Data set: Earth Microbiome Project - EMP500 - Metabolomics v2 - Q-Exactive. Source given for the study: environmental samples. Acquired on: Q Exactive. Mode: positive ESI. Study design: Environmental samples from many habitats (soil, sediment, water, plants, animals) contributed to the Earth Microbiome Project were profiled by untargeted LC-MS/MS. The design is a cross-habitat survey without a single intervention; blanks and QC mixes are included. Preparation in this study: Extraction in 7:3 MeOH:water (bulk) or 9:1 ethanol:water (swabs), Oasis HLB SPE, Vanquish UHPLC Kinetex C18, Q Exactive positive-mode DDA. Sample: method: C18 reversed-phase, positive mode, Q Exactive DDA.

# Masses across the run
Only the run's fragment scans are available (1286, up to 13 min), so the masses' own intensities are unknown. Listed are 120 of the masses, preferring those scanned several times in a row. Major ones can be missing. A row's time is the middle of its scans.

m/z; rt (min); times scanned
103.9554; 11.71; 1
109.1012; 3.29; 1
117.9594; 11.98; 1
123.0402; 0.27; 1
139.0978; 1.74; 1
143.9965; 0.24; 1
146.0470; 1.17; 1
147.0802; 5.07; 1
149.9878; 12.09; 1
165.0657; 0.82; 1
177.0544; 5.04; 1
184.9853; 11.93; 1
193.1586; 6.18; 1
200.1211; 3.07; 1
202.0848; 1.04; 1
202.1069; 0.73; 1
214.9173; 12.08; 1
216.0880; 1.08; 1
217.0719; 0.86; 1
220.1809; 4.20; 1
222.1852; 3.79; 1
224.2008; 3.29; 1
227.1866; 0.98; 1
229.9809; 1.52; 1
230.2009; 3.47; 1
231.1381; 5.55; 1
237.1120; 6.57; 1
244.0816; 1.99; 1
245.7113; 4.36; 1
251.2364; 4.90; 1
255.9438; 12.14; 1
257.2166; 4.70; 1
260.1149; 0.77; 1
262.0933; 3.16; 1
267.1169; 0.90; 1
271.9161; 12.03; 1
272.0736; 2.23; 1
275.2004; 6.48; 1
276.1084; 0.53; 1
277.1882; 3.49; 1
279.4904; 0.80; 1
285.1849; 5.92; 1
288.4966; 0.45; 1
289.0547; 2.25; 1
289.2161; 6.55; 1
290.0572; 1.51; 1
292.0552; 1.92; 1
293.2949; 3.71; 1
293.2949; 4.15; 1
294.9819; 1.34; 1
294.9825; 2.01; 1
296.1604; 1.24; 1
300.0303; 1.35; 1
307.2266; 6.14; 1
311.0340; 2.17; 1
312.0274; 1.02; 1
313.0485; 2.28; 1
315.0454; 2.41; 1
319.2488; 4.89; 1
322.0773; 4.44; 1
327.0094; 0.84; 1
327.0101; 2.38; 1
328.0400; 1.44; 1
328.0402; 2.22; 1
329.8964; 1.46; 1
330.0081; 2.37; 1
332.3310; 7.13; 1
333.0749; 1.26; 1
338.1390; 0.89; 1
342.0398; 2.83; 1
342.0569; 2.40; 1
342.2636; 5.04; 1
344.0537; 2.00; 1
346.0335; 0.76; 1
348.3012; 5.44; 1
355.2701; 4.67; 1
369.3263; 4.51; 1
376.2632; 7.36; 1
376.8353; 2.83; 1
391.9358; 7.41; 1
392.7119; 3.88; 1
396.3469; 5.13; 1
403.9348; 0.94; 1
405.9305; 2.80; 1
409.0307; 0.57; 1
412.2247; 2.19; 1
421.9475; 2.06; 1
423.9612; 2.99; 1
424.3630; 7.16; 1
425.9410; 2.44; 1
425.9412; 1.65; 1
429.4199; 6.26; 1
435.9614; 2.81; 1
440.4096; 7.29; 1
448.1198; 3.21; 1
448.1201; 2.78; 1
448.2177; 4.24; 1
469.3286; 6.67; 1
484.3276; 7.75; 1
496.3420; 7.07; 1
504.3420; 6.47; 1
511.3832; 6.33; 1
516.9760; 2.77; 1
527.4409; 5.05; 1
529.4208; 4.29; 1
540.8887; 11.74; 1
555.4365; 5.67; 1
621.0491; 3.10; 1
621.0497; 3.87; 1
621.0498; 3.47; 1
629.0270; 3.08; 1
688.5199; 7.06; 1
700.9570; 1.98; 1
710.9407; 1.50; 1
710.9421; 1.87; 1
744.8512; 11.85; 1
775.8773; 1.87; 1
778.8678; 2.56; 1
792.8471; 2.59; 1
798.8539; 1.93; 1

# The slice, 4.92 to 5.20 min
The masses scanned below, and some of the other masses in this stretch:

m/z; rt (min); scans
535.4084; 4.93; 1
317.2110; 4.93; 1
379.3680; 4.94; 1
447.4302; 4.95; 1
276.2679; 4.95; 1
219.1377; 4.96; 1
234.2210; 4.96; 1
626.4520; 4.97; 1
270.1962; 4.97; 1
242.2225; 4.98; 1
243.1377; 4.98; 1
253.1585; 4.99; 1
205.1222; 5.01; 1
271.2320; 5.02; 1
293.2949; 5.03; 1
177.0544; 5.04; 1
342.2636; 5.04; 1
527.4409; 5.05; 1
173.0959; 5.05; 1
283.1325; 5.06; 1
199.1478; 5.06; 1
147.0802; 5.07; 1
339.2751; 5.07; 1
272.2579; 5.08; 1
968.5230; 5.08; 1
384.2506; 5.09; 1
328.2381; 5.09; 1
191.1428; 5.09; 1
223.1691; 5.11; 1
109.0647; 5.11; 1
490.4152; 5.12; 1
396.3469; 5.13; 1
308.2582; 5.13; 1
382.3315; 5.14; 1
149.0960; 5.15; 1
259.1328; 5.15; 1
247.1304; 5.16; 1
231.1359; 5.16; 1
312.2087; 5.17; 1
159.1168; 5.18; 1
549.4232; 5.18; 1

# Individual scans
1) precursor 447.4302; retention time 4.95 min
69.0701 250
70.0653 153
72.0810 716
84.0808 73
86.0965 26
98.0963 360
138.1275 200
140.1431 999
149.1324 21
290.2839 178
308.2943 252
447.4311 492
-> C29H55N2O+; most likely C29H54N2O as [M+H]+. No structure assigned.
Assigned peaks: 447.4311: precursor; 308.2943: C20H38NO+ loss of C9H17N; 290.2839: C20H36N+ loss of C9H19NO; 140.1431: C9H18N+; 138.1275: C9H16N+; 98.0963: C6H12N+; 84.0808: C5H10N+; 72.0810: C4H10N+; 70.0653: C4H8N+; 69.0701: C5H9+

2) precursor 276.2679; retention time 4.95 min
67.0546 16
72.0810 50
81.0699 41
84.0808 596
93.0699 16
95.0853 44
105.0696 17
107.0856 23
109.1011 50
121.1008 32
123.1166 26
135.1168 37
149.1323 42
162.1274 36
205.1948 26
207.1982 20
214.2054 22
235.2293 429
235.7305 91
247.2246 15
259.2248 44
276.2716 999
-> Formula candidates: C19H34N+, score 0.61. Assuming C19H34N+: fragment formulas: 205.1948 C15H25+, 162.1274 C11H16N+, 149.1323 C11H17+, 135.1168 C10H15+, 123.1166 C9H15+, 121.1008 C9H13+, 109.1011 C8H13+, 95.0853 C7H11+, 84.0808 C5H10N+, 81.0699 C6H9+, 72.0810 C4H10N+.

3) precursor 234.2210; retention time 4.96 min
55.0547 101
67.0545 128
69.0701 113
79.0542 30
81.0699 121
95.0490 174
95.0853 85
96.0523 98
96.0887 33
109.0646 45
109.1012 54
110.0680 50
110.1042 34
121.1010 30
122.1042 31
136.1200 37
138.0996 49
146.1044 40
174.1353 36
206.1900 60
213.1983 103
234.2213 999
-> Ion formula probably C16H28N+. The call may need more than this one scan.

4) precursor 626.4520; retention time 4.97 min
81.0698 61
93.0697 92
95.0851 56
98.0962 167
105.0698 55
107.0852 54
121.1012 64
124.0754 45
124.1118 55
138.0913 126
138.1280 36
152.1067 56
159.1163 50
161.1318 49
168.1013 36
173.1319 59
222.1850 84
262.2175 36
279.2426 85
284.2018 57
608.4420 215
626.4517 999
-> Ion formula probably C37H60N3O5+.
Assigned peaks: 626.4517: precursor; 608.4420: C37H58N3O4+ loss of H2O; 279.2426: C17H31N2O+; 222.1850: C14H24NO+; 173.1319: C13H17+; 168.1013: C9H14NO2+; 161.1318: C12H17+; 159.1163: C12H15+; 152.1067: C9H14NO+; 138.1280: C9H16N+; 138.0913: C8H12NO+; 124.1118: C8H14N+; 124.0754: C7H10NO+; 121.1012: C9H13+; 107.0852: C8H11+; 105.0698: C8H9+; 98.0962: C6H12N+; 95.0851: C7H11+; 93.0697: C7H9+; 81.0698: C6H9+

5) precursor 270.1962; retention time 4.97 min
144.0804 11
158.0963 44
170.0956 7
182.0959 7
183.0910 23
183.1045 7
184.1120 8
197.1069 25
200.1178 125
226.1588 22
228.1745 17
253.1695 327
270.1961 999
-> C17H24N3+; most likely C17H23N3 as [M+H]+. No structure assigned.
Assigned peaks: 270.1961: precursor; 253.1695: C17H21N2+ loss of NH3; 228.1745: C16H22N+ loss of CH2N2; 226.1588: C16H20N+ loss of CH4N2; 200.1178: C12H14N3+ loss of C5H10; 197.1069: C13H13N2+ loss of C4H11N; 183.0910: C12H11N2+ loss of C5H13N; 158.0963: C11H12N+ loss of C6H12N2

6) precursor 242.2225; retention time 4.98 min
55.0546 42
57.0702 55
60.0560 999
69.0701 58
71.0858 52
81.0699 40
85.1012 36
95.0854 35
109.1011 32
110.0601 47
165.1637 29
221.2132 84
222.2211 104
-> Ion formula probably C13H28N3O+.
Assigned peaks: 110.0601: C6H8NO+; 71.0858: C5H11+ loss of C8H17N3O; 69.0701: C5H9+ loss of C8H19N3O; 57.0702: C4H9+ loss of C9H19N3O; 55.0546: C4H7+ loss of C9H21N3O
Possible structures for C13H27N3O [M+H]+ (probability): N-(diaminomethylidene)dodecanamide, CCCCCCCCCCCC(=O)N=C(N)N: 38%; pulchranin B, CCCCCCC(O)CC=CCCNC(=N)N: 4%; other: 58%

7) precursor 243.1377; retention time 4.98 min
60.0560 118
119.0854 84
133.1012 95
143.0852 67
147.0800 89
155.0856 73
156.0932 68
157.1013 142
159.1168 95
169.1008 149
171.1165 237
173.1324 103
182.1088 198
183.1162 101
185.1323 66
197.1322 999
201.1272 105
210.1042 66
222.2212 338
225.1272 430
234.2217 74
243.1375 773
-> The ion is C16H19O2+.
Assigned peaks: 243.1375: precursor; 225.1272: C16H17O+ loss of H2O; 201.1272: C14H17O+ loss of C2H2O; 197.1322: C15H17+ loss of CH2O2; 185.1323: C14H17+ loss of C2H2O2; 183.1162: C14H15+ loss of C2H4O2; 182.1088: C14H14+•; 173.1324: C13H17+ loss of C3H2O2; 171.1165: C13H15+ loss of C3H4O2; 169.1008: C13H13+ loss of C3H6O2; 159.1168: C12H15+ loss of C4H4O2; 157.1013: C12H13+ loss of C4H6O2; 155.0856: C12H11+ loss of C4H8O2; 147.0800: C10H11O+ loss of C6H8O; 143.0852: C11H11+ loss of C5H8O2; 133.1012: C10H13+ loss of C6H6O2; 119.0854: C9H11+ loss of C7H8O2

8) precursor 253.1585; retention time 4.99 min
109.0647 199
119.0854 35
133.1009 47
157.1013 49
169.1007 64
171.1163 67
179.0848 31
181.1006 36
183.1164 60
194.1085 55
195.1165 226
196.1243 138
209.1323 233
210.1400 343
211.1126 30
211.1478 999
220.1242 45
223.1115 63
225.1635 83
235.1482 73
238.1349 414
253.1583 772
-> The ion is C18H21O+.
Assigned peaks: 253.1583: precursor; 238.1349: C17H18O+•; 235.1482: C18H19+ loss of H2O; 225.1635: C17H21+ loss of CO; 223.1115: C16H15O+ loss of C2H6; 211.1478: C16H19+ loss of C2H2O; 210.1400: C16H18+•; 209.1323: C16H17+ loss of C2H4O; 196.1243: C15H16+•; 195.1165: C15H15+ loss of C3H6O; 183.1164: C14H15+ loss of C4H6O; 171.1163: C13H15+ loss of C5H6O; 169.1007: C13H13+ loss of C5H8O; 157.1013: C12H13+ loss of C6H8O; 133.1009: C10H13+ loss of C8H8O; 109.0647: C7H9O+ loss of C11H12

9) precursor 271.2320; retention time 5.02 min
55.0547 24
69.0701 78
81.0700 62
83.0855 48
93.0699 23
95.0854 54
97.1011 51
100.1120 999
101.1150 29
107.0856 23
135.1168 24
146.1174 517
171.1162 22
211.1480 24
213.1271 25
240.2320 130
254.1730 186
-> Fragments with one fitting formula: 69.0701 C5H9+.

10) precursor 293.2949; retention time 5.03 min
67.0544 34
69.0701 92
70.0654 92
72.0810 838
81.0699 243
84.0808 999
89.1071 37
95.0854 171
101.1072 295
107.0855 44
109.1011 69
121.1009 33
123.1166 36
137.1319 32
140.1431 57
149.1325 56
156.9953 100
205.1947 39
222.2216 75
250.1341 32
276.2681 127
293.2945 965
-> Tentatively CC(C)=CCCC(C)=CCCC(C)=CCNCCCCN or a related isomer (C19H36N2, [M+H]+).
Assigned peaks: 293.2945: precursor; 276.2681: C19H34N+ loss of NH3; 222.2216: C15H28N+ loss of C4H9N; 149.1325: C11H17+ loss of C8H20N2; 140.1431: C9H18N+ loss of C10H19N; 109.1011: C8H13+ loss of C11H24N2; 107.0855: C8H11+ loss of C11H26N2; 101.1072: C5H13N2+ loss of C14H24; 95.0854: C7H11+ loss of C12H26N2; 84.0808: C5H10N+; 81.0699: C6H9+; 72.0810: C4H10N+; 70.0654: C4H8N+; 69.0701: C5H9+
Possible structures for C19H36N2 [M+H]+ (probability): CC(C)=CCCC(C)=CCCC(C)=CCNCCCCN: 36%; other: 64%

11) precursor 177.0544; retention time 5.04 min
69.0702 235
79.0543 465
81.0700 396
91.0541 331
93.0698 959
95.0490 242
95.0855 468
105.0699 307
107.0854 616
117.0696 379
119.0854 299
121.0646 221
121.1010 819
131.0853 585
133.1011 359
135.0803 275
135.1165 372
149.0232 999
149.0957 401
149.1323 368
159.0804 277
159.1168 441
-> Ion formula probably C10H9O3+.

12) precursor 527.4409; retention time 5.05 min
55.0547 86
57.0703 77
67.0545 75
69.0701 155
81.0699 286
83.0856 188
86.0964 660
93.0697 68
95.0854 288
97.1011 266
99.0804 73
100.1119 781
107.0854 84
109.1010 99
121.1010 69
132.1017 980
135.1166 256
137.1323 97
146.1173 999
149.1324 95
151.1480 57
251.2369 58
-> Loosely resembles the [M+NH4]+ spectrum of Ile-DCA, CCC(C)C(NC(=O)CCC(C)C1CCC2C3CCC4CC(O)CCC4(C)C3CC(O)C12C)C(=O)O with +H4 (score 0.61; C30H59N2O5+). Formula candidates: C30H59N2O5+, score 0.82. Assuming C30H59N2O5+: fragment formulas: 251.2369 C17H31O+, 151.1480 C11H19+, 149.1324 C11H17+, 146.1173 C7H16NO2+, 137.1323 C10H17+, 135.1166 C10H15+, 132.1017 C6H14NO2+, 121.1010 C9H13+, 109.1010 C8H13+, 107.0854 C8H11+, 100.1119 C6H14N+, 99.0804 C6H11O+, 97.1011 C7H13+, 95.0854 C7H11+, 93.0697 C7H9+, 86.0964 C5H12N+, 83.0856 C6H11+, 81.0699 C6H9+, 69.0701 C5H9+, 67.0545 C5H7+, 57.0703 C4H9+, 55.0547 C4H7+.

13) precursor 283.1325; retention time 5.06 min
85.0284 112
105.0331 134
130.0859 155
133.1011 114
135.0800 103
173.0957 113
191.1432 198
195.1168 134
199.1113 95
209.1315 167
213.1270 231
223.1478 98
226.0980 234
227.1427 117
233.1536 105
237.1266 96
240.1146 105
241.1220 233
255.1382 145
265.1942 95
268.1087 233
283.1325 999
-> Losses from the precursor: CO to 255.1382, C2H2O to 241.1220, CH2O2 to 237.1266, C2H2O3 to 209.1315. Fragments with one fitting formula: 135.0800 C9H11O+, 133.1011 C10H13+, 130.0859 C6H12NO2+, 85.0284 C4H5O2+.

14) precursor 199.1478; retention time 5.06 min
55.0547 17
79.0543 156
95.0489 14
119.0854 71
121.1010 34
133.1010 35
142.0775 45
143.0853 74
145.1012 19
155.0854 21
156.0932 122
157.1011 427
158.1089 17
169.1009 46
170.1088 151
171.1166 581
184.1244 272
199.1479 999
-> The ion is C15H19+.
Assigned peaks: 199.1479: precursor; 184.1244: C14H16+•; 171.1166: C13H15+ loss of C2H4; 170.1088: C13H14+•; 169.1009: C13H13+ loss of C2H6; 157.1011: C12H13+ loss of C3H6; 156.0932: C12H12+•; 143.0853: C11H11+ loss of C4H8; 133.1010: C10H13+ loss of C5H6; 121.1010: C9H13+ loss of C6H6; 119.0854: C9H11+ loss of C6H8; 79.0543: C6H7+ loss of C9H12

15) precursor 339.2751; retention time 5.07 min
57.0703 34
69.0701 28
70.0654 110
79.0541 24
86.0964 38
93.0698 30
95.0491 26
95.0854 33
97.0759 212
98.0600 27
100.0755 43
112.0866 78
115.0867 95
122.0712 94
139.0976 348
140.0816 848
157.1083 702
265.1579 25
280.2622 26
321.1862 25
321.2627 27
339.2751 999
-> Ion formula probably C18H35N4O2+. Another ion of the same compound would help confirm this.
Assigned peaks: 339.2751: precursor; 157.1083: C6H13N4O+ loss of C12H22O; 140.0816: C6H10N3O+ loss of C12H25NO; 139.0976: C6H11N4+; 122.0712: C6H8N3+; 115.0867: C5H11N2O+; 112.0866: C5H10N3+; 100.0755: C5H10NO+; 97.0759: C5H9N2+; 86.0964: C5H12N+; 70.0654: C4H8N+; 57.0703: C4H9+

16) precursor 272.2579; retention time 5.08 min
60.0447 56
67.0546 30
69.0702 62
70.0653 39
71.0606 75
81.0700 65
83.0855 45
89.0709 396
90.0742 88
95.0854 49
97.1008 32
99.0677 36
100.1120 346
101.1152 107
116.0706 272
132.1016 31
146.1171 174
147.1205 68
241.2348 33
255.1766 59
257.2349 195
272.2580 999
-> Ion formula probably C16H34NO2+.
Assigned peaks: 272.2580: precursor; 146.1171: C7H16NO2+ loss of C9H18; 132.1016: C6H14NO2+ loss of C10H20; 116.0706: C5H10NO2+ loss of C11H24; 100.1120: C6H14N+ loss of C10H20O2; 97.1008: C7H13+ loss of C9H21NO2; 95.0854: C7H11+; 83.0855: C6H11+ loss of C10H23NO2; 81.0700: C6H9+; 70.0653: C4H8N+; 69.0702: C5H9+; 67.0546: C5H7+; 60.0447: C2H6NO+

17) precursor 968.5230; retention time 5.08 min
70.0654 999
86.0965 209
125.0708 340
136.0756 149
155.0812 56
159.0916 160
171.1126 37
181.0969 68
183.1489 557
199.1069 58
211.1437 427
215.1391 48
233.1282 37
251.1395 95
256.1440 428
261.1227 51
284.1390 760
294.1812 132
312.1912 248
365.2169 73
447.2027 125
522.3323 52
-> Fragments with one fitting formula: 159.0916 C10H11N2+, 155.0812 C7H11N2O2+, 136.0756 C8H10NO+, 125.0708 C6H9N2O+, 86.0965 C5H12N+, 70.0654 C4H8N+. Possible markers: 159.0916 (tryptophan immonium), 86.0965 (leucine or isoleucine immonium), 70.0654 (proline immonium).

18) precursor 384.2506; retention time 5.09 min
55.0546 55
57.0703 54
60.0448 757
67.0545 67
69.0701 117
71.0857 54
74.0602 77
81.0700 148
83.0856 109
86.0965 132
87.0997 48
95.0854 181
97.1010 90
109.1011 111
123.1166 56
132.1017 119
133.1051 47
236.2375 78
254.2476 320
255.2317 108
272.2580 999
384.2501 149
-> Formula candidates: C17H39NO6P+, score 0.14. Fragments with one fitting formula: 132.1017 C6H14NO2+, 123.1166 C9H15+, 109.1011 C8H13+, 97.1010 C7H13+, 95.0854 C7H11+, 86.0965 C5H12N+, 83.0856 C6H11+, 81.0700 C6H9+, 74.0602 C3H8NO+, 71.0857 C5H11+, 69.0701 C5H9+, 67.0545 C5H7+, 60.0448 C2H6NO+, 57.0703 C4H9+, 55.0546 C4H7+.

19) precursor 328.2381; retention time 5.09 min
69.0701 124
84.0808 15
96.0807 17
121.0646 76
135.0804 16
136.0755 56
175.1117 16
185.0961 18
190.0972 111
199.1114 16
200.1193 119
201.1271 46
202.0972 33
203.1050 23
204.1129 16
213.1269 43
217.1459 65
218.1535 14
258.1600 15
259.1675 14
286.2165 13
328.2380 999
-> Formula candidates: C20H30N3O+, score 0.69. Top candidate: [M+H]+ of C20H29N3O. Assuming C20H30N3O+: fragment formulas: 286.2165 C19H28NO+, 258.1600 C15H20N3O+, 218.1535 C14H20NO+, 213.1269 C15H17O+, 204.1129 C11H14N3O+, 202.0972 C11H12N3O+, 201.1271 C14H17O+, 199.1114 C14H15O+, 190.0972 C10H12N3O+, 185.0961 C13H13O+, 175.1117 C12H15O+, 136.0755 C8H10NO+, 135.0804 C9H11O+, 121.0646 C8H9O+, 96.0807 C6H10N+, 84.0808 C5H10N+, 69.0701 C5H9+.

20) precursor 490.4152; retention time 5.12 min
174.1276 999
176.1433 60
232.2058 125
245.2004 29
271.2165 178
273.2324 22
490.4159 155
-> Formula candidates: C33H52N3+, score 0.65. Top candidate: [M+H]+ of C33H51N3. Assuming C33H52N3+: fragment formulas: 271.2165 C18H27N2+, 232.2058 C16H26N+, 176.1433 C12H18N+, 174.1276 C12H16N+.

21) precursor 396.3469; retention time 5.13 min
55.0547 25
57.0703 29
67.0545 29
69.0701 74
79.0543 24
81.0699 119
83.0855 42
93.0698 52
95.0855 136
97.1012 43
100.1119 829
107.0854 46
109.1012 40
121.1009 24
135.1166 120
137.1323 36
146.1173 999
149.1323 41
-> Level 3: related to FA 17:1 amide of leucine, with +CH2 (+14.0157 Da). Likely C24H45NO3, observed as [M+H]+. Likely change: one more CH2 (methylated form or homolog).
Assigned peaks: 149.1323: C11H17+; 146.1173: C7H16NO2+; 137.1323: C10H17+; 135.1166: C10H15+; 121.1009: C9H13+; 109.1012: C8H13+; 107.0854: C8H11+; 100.1119: C6H14N+; 97.1012: C7H13+; 95.0855: C7H11+; 93.0698: C7H9+; 83.0855: C6H11+; 81.0699: C6H9+; 79.0543: C6H7+; 69.0701: C5H9+; 67.0545: C5H7+; 57.0703: C4H9+; 55.0547: C4H7+

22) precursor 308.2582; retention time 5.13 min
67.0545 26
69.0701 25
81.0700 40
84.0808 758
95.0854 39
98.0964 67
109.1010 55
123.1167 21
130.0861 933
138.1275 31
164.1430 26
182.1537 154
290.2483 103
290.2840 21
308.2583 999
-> The ion is C19H34NO2+.
Assigned peaks: 308.2583: precursor; 290.2483: C19H32NO+ loss of H2O; 182.1537: C11H20NO+ loss of C8H14O; 130.0861: C6H12NO2+ loss of C13H22; 109.1010: C8H13+ loss of C11H21NO2; 98.0964: C6H12N+; 95.0854: C7H11+; 84.0808: C5H10N+; 81.0700: C6H9+

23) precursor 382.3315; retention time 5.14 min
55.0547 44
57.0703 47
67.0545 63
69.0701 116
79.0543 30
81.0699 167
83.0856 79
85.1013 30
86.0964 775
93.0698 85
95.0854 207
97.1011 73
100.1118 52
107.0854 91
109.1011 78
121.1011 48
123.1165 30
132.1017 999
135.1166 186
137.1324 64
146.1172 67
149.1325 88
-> Tentatively the lipid FA 17:1 amide of leucine (C23H43NO3, [M+H]+).
Assigned peaks: 149.1325: C11H17+; 146.1172: C7H16NO2+; 137.1324: C10H17+; 135.1166: C10H15+; 132.1017: C6H14NO2+; 121.1011: C9H13+; 109.1011: C8H13+; 107.0854: C8H11+; 100.1118: C6H14N+; 97.1011: C7H13+; 95.0854: C7H11+; 93.0698: C7H9+; 86.0964: C5H12N+; 83.0856: C6H11+; 81.0699: C6H9+; 69.0701: C5H9+; 67.0545: C5H7+; 57.0703: C4H9+; 55.0547: C4H7+

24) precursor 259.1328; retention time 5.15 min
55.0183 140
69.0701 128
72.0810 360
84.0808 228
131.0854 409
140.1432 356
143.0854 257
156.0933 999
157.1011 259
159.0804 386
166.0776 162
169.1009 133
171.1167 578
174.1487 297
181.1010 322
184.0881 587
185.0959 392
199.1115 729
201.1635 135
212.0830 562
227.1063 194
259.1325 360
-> Losses from the precursor: CH4O to 227.1063, C2H4O2 to 199.1115. Fragments with one fitting formula: 171.1167 C13H15+, 169.1009 C13H13+, 157.1011 C12H13+, 143.0854 C11H11+, 140.1432 C9H18N+, 131.0854 C10H11+, 84.0808 C5H10N+, 72.0810 C4H10N+, 69.0701 C5H9+, 55.0183 C3H3O+. Possible markers: 84.0808 (lysine or pipecolate immonium).

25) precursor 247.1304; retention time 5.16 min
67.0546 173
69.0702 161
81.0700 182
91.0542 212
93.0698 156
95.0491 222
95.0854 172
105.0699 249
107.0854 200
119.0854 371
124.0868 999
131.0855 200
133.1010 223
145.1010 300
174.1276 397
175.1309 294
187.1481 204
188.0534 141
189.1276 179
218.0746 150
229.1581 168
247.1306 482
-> The ion is C13H20NaO3+. Another ion of the same compound would help confirm this.
Assigned peaks: 247.1306: precursor; 189.1276: C13H17O+; 145.1010: C11H13+; 133.1010: C10H13+ loss of C3H7NaO3; 131.0855: C10H11+; 119.0854: C9H11+ loss of C4H9NaO3; 107.0854: C8H11+ loss of C5H9NaO3; 105.0699: C8H9+ loss of C5H11NaO3; 95.0854: C7H11+ loss of C6H9NaO3; 95.0491: C6H7O+ loss of C7H13NaO2; 93.0698: C7H9+ loss of C6H11NaO3; 91.0542: C7H7+ loss of C6H13NaO3; 81.0700: C6H9+ loss of C7H11NaO3; 69.0702: C5H9+ loss of C8H11NaO3; 67.0546: C5H7+ loss of C8H13NaO3

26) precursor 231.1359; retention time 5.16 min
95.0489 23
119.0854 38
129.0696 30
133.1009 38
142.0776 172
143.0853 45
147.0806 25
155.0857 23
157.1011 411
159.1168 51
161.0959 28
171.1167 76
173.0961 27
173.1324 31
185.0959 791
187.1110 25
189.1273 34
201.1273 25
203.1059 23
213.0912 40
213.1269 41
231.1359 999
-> Ion formula probably C13H20NaO2+. Another ion of the same compound would help confirm this.

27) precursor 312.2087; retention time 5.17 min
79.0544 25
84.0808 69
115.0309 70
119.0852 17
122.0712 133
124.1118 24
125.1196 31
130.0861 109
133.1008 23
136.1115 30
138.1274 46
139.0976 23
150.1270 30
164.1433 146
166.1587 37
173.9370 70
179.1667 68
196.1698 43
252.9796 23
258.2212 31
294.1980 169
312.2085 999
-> Losses from the precursor: H2O to 294.1980. Fragments with one fitting formula: 166.1587 C11H20N+, 164.1433 C11H18N+, 138.1274 C9H16N+, 136.1115 C9H14N+, 133.1008 C10H13+, 124.1118 C8H14N+, 122.0712 C6H8N3+, 119.0852 C9H11+, 84.0808 C5H10N+, 79.0544 C6H7+. Possible markers: 84.0808 (lysine or pipecolate immonium).

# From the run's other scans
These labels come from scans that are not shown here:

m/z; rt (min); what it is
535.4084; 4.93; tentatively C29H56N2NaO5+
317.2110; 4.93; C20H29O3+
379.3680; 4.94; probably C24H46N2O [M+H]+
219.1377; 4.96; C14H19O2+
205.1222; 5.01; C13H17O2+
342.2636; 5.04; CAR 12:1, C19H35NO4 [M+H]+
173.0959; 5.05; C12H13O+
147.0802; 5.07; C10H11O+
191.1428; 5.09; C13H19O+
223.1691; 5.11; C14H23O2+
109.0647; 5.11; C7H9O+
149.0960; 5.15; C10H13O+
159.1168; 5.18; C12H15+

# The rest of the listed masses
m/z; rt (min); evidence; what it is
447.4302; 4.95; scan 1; probably C29H54N2O [M+H]+
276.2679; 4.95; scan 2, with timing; probably [M+H-NH3]+ of the molecule that gives 293.2949 (tentatively CC(C)=CCCC(C)=CCCC(C)=CCNCCCCN or an isomer)
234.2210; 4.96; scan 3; tentatively C16H28N+
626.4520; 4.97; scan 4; tentatively C37H60N3O5+
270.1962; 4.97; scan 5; probably C17H23N3 [M+H]+
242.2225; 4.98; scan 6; tentatively C13H28N3O+
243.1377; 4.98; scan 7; C16H19O2+
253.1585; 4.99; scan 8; C18H21O+
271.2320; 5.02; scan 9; unknown
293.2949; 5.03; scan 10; tentatively CC(C)=CCCC(C)=CCCC(C)=CCNCCCCN or an isomer, C19H36N2 [M+H]+
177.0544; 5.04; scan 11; tentatively C10H9O3+
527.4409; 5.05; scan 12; unknown
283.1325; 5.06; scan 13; unknown
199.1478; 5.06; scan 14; C15H19+
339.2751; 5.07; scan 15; tentatively C18H35N4O2+
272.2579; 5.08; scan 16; tentatively C16H34NO2+
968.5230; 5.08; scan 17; unknown
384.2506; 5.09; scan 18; unknown
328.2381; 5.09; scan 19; unknown
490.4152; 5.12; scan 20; unknown
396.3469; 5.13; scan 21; probably C24H45NO3 [M+H]+
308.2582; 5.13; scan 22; C19H34NO2+
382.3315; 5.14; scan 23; tentatively FA 17:1 amide of leucine, C23H43NO3 [M+H]+
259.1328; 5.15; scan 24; unknown
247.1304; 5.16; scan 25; probably C13H20NaO3+
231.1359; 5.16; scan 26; tentatively C13H20NaO2+
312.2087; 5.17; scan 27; unknown
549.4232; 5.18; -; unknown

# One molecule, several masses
- At 5.03 min, 2 masses probably come from one molecule, tentatively CC(C)=CCCC(C)=CCCC(C)=CCNCCCCN or an isomer (C19H36N2): 293.2949 [M+H]+ and 276.2679 [M+H-NH3]+.